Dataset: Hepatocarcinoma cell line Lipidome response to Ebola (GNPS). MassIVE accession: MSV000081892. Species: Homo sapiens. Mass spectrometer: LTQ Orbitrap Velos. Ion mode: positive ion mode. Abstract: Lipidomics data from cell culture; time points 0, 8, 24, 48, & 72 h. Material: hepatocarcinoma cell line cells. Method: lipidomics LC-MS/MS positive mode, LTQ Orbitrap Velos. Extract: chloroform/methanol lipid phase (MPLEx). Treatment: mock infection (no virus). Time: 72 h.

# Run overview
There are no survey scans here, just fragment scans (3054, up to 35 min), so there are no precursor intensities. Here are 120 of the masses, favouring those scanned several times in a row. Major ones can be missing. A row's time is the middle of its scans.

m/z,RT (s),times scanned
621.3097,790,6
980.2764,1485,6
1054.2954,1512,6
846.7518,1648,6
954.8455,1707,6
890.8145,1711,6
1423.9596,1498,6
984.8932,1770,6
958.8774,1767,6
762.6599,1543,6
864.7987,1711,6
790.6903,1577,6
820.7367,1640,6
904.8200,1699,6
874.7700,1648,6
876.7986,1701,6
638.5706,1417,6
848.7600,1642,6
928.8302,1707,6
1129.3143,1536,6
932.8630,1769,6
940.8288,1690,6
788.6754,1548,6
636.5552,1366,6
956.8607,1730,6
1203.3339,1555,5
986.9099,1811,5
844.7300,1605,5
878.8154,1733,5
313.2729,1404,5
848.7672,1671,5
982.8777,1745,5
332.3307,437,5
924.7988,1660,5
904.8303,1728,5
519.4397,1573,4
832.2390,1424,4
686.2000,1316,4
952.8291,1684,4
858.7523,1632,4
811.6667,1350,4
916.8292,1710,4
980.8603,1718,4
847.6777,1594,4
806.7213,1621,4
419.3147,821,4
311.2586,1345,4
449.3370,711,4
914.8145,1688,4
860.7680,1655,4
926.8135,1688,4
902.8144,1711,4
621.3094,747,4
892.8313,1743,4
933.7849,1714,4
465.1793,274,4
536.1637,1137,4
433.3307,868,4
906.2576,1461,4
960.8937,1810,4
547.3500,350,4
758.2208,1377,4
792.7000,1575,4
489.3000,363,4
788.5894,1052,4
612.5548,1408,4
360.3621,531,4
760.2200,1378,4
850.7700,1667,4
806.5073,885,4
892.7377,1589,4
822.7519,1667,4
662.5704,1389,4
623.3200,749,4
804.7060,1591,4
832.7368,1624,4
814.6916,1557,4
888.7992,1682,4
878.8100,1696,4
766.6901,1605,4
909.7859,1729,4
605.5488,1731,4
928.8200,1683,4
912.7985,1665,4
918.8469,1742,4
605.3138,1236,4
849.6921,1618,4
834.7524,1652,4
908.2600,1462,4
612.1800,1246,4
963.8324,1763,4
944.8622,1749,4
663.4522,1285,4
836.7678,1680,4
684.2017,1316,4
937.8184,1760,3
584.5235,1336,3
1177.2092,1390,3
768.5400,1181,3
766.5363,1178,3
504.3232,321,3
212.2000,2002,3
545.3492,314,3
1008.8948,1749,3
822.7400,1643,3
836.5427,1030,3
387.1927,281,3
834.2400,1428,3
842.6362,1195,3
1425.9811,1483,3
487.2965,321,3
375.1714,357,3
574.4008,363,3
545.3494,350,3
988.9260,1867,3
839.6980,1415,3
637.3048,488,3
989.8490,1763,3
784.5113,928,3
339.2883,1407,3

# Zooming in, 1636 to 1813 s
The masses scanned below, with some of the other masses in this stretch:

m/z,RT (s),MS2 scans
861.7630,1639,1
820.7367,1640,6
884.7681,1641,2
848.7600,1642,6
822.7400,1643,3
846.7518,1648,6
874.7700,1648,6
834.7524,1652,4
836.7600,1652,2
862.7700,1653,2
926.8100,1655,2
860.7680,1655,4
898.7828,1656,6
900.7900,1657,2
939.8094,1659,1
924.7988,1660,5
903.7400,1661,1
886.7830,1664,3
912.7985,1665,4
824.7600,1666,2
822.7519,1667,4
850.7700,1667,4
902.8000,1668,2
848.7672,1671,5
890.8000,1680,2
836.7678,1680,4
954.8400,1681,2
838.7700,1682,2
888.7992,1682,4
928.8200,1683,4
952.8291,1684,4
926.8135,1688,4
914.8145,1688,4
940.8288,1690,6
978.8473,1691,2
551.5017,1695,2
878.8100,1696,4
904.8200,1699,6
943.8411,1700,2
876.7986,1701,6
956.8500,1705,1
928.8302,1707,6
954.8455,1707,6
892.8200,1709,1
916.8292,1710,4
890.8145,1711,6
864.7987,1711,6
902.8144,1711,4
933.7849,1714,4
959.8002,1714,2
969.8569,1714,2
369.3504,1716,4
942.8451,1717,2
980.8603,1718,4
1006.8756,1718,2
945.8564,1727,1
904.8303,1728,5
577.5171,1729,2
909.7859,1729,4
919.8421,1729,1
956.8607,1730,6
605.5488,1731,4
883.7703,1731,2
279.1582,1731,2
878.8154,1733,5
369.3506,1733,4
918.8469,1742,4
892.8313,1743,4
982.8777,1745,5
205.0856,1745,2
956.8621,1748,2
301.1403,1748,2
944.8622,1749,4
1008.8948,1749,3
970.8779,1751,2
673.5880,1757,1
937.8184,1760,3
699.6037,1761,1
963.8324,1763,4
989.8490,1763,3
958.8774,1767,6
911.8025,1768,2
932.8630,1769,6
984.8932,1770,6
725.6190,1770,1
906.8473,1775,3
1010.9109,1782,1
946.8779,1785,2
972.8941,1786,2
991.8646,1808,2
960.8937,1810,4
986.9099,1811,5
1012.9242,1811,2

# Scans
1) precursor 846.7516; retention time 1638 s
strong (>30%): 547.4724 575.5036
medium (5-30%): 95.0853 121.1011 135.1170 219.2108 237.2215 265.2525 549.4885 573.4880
[M+NH4]+ of TG 50:3, C53H96O6 (rule-based lipid annotation). Only the total of carbons and double bonds is known.
Fragment ions: 95.0853 C7H11+; 121.1011 C9H13+; 135.1170 C10H15+; 219.2108 C16H27+; 237.2215 C16H29O+; 265.2525 C18H33O+; 547.4724 C35H63O4+; 549.4885 C35H65O4+; 573.4880 C37H65O4+; 575.5036 C37H67O4+

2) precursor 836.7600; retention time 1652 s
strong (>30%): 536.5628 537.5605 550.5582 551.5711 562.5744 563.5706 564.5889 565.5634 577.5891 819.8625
Ion formula probably C52H100NO6+. The selected precursor is its M+2 isotope peak.

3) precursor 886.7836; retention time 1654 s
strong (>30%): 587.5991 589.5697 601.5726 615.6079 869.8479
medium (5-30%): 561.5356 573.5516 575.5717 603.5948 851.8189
Composition C56H104NO6+; not identified further. A better scan would help confirm this.

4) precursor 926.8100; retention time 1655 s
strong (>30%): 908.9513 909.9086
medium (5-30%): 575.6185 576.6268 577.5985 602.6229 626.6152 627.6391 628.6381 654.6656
Ion formula probably C59H106NO6+. The selected precursor is its M+2 isotope peak.

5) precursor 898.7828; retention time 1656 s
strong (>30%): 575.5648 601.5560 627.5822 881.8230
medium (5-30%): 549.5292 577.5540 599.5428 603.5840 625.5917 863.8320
Ion formula probably C57H104NO6+. Estimated probability 0.79.
Fragment ions: 549.5292 C39H67N+•; 577.5540 C38H73O3+; 601.5560 C40H73O3+; 603.5840 C44H75+; 625.5917 C43H77O2+

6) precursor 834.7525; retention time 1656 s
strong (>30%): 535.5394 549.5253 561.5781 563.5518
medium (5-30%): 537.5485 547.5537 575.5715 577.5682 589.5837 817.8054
Composition C52H100NO6+; not identified further. A better scan would help confirm this.

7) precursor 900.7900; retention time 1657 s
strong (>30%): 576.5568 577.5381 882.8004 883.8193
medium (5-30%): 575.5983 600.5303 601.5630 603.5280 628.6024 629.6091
Ion formula probably C57H104NO6+. The selected precursor is its M+2 isotope peak.

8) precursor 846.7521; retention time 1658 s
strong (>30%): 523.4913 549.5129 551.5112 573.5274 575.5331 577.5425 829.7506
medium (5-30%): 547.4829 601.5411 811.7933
Ion formula probably C53H100NO6+.

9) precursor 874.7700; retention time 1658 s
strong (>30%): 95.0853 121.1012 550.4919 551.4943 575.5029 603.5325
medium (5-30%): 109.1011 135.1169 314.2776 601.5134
Low-mass fragments fit 135.1169 C10H15+, 121.1012 C9H13+, 109.1011 C8H13+, 95.0853 C7H11+. Formula: undetermined. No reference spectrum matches.

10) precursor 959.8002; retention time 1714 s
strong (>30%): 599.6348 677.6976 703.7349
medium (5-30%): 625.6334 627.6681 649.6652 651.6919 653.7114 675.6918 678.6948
Ion formula probably C61H108NaO6+.
Fragment ions: 649.6652 C47H85+; 677.6976 C49H89+; 703.7349 C48H95O2+

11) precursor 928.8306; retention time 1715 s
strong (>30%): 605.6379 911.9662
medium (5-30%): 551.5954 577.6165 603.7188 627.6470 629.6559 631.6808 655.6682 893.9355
Ion formula probably C59H110NO6+. Much of the strong signal is not assigned to this ion.

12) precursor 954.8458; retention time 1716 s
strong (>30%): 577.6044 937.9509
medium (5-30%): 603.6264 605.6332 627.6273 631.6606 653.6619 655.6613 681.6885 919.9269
Ion formula probably C61H112NO6+.

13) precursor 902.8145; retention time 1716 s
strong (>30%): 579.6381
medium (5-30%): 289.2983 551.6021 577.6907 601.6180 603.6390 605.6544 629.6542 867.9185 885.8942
Composition C57H108NO6+; not identified further. A better scan would help confirm this.

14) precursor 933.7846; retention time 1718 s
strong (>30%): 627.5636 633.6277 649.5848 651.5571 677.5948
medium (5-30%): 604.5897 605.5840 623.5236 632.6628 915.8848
Ion formula probably C59H106NaO6+. A better scan would help confirm this.

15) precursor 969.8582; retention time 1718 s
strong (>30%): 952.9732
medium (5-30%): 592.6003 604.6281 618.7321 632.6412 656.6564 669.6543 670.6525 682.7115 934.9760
Ion formula probably C61H113N2O6+. This ion alone may not settle the call. Much of the strong signal is not assigned to this ion.

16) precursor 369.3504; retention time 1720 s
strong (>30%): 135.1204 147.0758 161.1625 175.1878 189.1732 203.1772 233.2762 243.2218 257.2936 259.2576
Ion formula probably C27H45+. A better scan would help confirm this. Much of the strong signal is not assigned to this ion.

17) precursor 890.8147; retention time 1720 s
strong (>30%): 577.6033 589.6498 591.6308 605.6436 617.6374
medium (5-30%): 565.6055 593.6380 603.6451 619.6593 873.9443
Ion formula probably C56H108NO6+.

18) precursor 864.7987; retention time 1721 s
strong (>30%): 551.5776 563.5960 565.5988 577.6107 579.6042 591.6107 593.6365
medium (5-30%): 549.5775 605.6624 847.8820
Ion formula probably C54H106NO6+.

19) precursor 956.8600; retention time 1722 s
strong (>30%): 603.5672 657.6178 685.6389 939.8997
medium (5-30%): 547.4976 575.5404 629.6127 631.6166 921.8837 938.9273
Ion formula probably C61H114NO6+. Estimated probability 0.85.
Fragment ions: 575.5404 C38H71O3+; 629.6127 C42H79NO2+•; 657.6178 C44H81O3+; 685.6389 C45H83NO3+•

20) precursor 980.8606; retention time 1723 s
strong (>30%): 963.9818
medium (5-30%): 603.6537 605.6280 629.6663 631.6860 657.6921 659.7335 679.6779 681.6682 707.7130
Ion formula probably C63H114NO6+.

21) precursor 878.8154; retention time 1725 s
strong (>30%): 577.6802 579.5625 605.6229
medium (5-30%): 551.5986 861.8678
Ion formula probably C55H108NO6+.

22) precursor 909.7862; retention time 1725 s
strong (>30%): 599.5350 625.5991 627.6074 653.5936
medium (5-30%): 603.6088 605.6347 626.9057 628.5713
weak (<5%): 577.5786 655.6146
Likely formula C57H106O6 ([M+Na]+, ion C57H106NaO6+). Estimated probability 0.89. Likely class: Glycerolipids. A better scan would help confirm this.
Fragment ions: 599.5350 C38H72NaO3+; 603.6088 C41H79O2+

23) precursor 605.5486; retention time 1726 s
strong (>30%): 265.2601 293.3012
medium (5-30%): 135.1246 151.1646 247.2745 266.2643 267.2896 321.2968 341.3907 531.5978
Composition C39H73O4+; not identified further. A better scan would help confirm this.

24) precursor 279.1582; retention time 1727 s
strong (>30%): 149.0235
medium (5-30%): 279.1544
Likely formula C16H22O4 ([M+H]+, ion C16H23O4+). Estimated probability 0.77.
Possible structures for C16H22O4 [M+H]+ (probability): Diisobutyl phthalate, CC(C)COC(=O)c1ccccc1C(=O)OCC(C)C: 0.27; Dibutyl phthalate, CCCCOC(=O)c1ccccc1C(=O)OCCCC: 0.07; Octyl hydrogen phthalate, CCCCCCCCOC(=O)c1ccccc1C(=O)O: 0.07; something else: 0.59
Fragment ions: 149.0235 C8H5O3+ (loss of C8H18O)

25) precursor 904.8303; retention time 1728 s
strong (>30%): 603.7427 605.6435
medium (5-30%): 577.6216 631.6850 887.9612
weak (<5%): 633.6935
Elutes with scan 22, and together they fit one molecule, C57H106O6, as [M+Na]+ there and [M+NH4]+ here. The ion is then C57H110NO6+.

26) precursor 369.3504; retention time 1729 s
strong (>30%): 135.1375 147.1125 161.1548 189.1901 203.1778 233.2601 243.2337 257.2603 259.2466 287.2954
Ion formula probably C27H45+. A better scan would help confirm this. Much of the strong signal is not assigned to this ion.

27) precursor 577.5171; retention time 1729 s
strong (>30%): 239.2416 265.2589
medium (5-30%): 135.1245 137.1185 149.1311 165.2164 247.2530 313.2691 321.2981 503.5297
Composition C37H69O4+; not identified further. A better scan would help confirm this. Much of the strong signal is not assigned to this ion.

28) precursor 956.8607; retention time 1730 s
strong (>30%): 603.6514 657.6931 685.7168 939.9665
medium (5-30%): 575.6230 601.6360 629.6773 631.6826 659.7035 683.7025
Ion formula probably C61H114NO6+. A better scan would help confirm this.

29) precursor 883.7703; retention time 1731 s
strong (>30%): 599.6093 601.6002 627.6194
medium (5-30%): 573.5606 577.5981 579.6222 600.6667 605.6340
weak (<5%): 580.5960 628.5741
Composition C55H104NaO6+; not identified further. A better scan would help confirm this.

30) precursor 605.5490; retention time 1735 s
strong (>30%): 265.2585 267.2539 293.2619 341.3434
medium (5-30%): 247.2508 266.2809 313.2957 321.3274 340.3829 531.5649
Ion formula probably C39H73O4+. A better scan would help confirm this.

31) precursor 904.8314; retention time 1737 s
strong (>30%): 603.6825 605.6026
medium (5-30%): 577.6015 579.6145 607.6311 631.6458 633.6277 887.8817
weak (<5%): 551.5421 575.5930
This mass peaks at the same time as that of scan 22, and the two masses fit one molecule, C57H106O6, as [M+Na]+ there and [M+NH4]+ here. That would make the ion C57H110NO6+.

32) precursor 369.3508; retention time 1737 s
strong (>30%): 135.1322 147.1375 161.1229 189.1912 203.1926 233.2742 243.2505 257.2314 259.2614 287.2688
Ion formula probably C27H45+. A better scan would help confirm this. Much of the strong signal is not assigned to this ion.

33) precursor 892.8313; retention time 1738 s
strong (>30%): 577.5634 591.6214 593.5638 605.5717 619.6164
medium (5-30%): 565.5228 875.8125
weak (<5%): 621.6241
Composition C56H110NO6+; not identified further. A better scan would help confirm this.

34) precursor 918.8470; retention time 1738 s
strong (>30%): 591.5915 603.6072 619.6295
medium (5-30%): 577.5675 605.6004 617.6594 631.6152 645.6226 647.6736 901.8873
Ion formula probably C58H112NO6+.

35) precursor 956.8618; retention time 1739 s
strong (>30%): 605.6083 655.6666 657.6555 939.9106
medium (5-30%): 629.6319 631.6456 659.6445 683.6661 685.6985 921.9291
Ion formula probably C61H114NO6+.

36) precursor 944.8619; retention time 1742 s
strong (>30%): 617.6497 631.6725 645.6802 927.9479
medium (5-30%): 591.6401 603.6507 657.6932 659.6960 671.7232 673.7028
Composition C60H114NO6+; not identified further. Estimated probability 0.96. Likely class: Glycerolipids.
Fragment ions: 631.6725 C44H87O+; 657.6932 C46H89O+

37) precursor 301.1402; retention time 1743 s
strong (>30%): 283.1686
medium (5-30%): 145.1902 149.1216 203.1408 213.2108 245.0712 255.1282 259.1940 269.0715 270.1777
Composition C16H22NaO4+; not identified further. This ion alone may not settle the call. Much of the strong signal is not assigned to this ion.

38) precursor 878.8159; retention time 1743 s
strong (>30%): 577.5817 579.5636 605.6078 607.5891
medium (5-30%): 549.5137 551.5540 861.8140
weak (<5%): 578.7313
Ion formula probably C55H108NO6+. A better scan would help confirm this.

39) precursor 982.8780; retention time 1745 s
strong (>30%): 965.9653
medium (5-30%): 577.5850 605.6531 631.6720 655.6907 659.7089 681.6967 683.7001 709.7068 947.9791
Ion formula probably C63H116NO6+.

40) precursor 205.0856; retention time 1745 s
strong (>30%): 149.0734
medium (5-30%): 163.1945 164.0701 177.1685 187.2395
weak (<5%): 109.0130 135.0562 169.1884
Composition C12H13O3+; not identified further. A better scan would help confirm this. Much of the strong signal is not assigned to this ion.

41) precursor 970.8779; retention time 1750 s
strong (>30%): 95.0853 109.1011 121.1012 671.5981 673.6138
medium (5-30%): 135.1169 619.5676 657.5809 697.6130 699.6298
triacylglycerol; TG 59:4; C62H112O6; [M+NH4]+. Sum composition; the individual chains are not resolved.
Fragment ions: 95.0853 C7H11+; 109.1011 C8H13+; 121.1012 C9H13+; 135.1169 C10H15+; 619.5676 C40H75O4+; 657.5809 C43H77O4+; 671.5981 C44H79O4+; 673.6138 C44H81O4+; 697.6130 C46H81O4+; 699.6298 C46H83O4+

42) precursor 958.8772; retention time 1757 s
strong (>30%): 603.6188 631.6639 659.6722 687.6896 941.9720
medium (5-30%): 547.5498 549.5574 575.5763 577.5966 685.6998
Composition C61H116NO6+; not identified further. Estimated probability 0.94. Likely class: Glycerolipids.
Fragment ions: 575.5763 C39H75O2+; 659.6722 C45H87O2+

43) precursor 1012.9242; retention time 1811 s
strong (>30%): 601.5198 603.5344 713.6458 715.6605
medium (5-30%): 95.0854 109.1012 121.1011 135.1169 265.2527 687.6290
[M+NH4]+ of TG 62:4, C65H118O6 (rule-based lipid annotation). Only the total of carbons and double bonds is known.
Fragment ions: 95.0854 C7H11+; 109.1012 C8H13+; 121.1011 C9H13+; 135.1169 C10H15+; 265.2527 C18H33O+; 601.5198 C39H69O4+; 603.5344 C39H71O4+; 687.6290 C45H83O4+; 713.6458 C47H85O4+; 715.6605 C47H87O4+

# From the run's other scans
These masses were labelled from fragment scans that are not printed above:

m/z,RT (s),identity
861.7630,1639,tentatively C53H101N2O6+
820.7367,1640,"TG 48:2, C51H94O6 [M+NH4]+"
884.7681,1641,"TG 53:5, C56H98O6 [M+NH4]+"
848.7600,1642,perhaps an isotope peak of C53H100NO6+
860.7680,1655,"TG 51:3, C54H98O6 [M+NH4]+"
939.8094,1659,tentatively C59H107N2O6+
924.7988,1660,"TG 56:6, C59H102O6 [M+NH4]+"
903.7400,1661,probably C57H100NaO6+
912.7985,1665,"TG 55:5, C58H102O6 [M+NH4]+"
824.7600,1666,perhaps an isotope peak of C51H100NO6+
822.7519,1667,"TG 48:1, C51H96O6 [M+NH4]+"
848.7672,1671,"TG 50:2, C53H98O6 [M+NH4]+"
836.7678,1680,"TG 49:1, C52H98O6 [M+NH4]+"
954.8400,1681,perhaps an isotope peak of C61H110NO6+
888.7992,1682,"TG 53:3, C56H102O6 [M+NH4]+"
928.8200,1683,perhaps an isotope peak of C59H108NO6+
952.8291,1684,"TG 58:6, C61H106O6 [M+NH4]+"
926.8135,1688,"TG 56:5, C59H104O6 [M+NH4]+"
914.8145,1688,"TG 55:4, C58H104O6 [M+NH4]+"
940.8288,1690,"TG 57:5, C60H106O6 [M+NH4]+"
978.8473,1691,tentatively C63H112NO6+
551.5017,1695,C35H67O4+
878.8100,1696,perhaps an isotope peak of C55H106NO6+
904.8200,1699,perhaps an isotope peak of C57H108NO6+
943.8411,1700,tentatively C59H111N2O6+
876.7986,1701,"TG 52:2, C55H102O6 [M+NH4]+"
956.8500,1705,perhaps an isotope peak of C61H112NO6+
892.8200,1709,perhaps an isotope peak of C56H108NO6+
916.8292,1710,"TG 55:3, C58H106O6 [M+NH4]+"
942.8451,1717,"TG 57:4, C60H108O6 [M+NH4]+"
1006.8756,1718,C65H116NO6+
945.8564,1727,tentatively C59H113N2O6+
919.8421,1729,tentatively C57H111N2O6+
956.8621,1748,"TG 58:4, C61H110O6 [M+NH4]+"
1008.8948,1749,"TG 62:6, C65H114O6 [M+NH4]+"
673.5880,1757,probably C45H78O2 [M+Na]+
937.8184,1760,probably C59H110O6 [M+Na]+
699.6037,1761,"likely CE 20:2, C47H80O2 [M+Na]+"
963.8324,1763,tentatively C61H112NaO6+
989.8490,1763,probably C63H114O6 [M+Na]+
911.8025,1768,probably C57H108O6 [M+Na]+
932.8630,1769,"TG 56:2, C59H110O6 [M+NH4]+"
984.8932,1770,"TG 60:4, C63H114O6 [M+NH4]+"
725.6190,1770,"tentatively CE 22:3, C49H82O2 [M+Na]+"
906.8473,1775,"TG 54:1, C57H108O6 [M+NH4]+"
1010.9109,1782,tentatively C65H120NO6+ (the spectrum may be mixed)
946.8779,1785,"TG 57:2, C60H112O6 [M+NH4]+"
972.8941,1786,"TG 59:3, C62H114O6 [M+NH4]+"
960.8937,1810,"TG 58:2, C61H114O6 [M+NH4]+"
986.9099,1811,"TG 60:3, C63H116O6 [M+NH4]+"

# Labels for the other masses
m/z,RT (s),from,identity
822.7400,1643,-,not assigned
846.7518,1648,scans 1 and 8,"TG 50:3, C53H96O6 [M+NH4]+"
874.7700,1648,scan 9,not assigned
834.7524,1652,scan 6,probably C52H100NO6+
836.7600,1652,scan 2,perhaps an isotope peak of C52H100NO6+
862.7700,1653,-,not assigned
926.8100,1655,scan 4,perhaps an isotope peak of C59H106NO6+
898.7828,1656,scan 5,tentatively C57H104NO6+
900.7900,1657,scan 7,perhaps an isotope peak of C57H104NO6+
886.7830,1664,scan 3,probably C56H104NO6+
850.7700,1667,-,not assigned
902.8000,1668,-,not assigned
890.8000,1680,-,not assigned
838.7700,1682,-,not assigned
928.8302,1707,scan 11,tentatively C59H110NO6+ (the spectrum may be mixed)
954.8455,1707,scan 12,tentatively C61H112NO6+
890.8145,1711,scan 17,tentatively C56H108NO6+
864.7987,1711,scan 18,tentatively C54H106NO6+
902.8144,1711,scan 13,probably C57H108NO6+
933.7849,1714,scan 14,tentatively C59H106NaO6+
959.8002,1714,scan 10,tentatively C61H108NaO6+
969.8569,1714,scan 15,tentatively C61H113N2O6+ (the spectrum may be mixed)
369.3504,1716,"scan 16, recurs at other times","tentatively C27H45+ (the spectrum may be mixed) (perhaps background, or a peak's tail)"
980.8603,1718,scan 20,tentatively C63H114NO6+
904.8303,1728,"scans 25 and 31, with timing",probably [M+NH4]+ of the molecule that gives 909.7859 (C57H106O6)
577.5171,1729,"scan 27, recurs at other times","probably C37H69O4+ (the spectrum may be mixed) (perhaps background, or a peak's tail)"
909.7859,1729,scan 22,probably C57H106O6 [M+Na]+
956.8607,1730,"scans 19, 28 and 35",tentatively C61H114NO6+
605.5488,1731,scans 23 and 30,probably C39H73O4+
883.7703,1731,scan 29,probably C55H104NaO6+
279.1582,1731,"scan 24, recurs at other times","probably C16H22O4 [M+H]+ (perhaps background, or a peak's tail)"
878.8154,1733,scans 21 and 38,tentatively C55H108NO6+
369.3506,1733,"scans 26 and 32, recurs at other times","tentatively C27H45+ (the spectrum may be mixed) (perhaps background, or a peak's tail)"
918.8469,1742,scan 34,tentatively C58H112NO6+
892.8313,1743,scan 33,probably C56H110NO6+
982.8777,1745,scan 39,tentatively C63H116NO6+
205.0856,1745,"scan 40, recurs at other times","probably C12H13O3+ (the spectrum may be mixed) (perhaps background, or a peak's tail)"
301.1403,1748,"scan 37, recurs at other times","probably C16H22NaO4+ (the spectrum may be mixed) (perhaps background, or a peak's tail)"
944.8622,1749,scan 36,C60H114NO6+
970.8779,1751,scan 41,"TG 59:4, C62H112O6 [M+NH4]+"
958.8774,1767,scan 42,C61H116NO6+
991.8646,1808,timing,probably [M+Na]+ of the molecule that gives 986.9099 (TG 60:3)
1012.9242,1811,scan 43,"TG 62:4, C65H118O6 [M+NH4]+"

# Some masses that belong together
- At 1729 s, 2 masses probably come from one molecule, C57H106O6: 909.7859 [M+Na]+ and 904.8303 [M+NH4]+.
- At 1811 s, 2 masses probably come from one molecule, TG 60:3 (C63H116O6): 986.9099 [M+NH4]+ and 991.8646 [M+Na]+.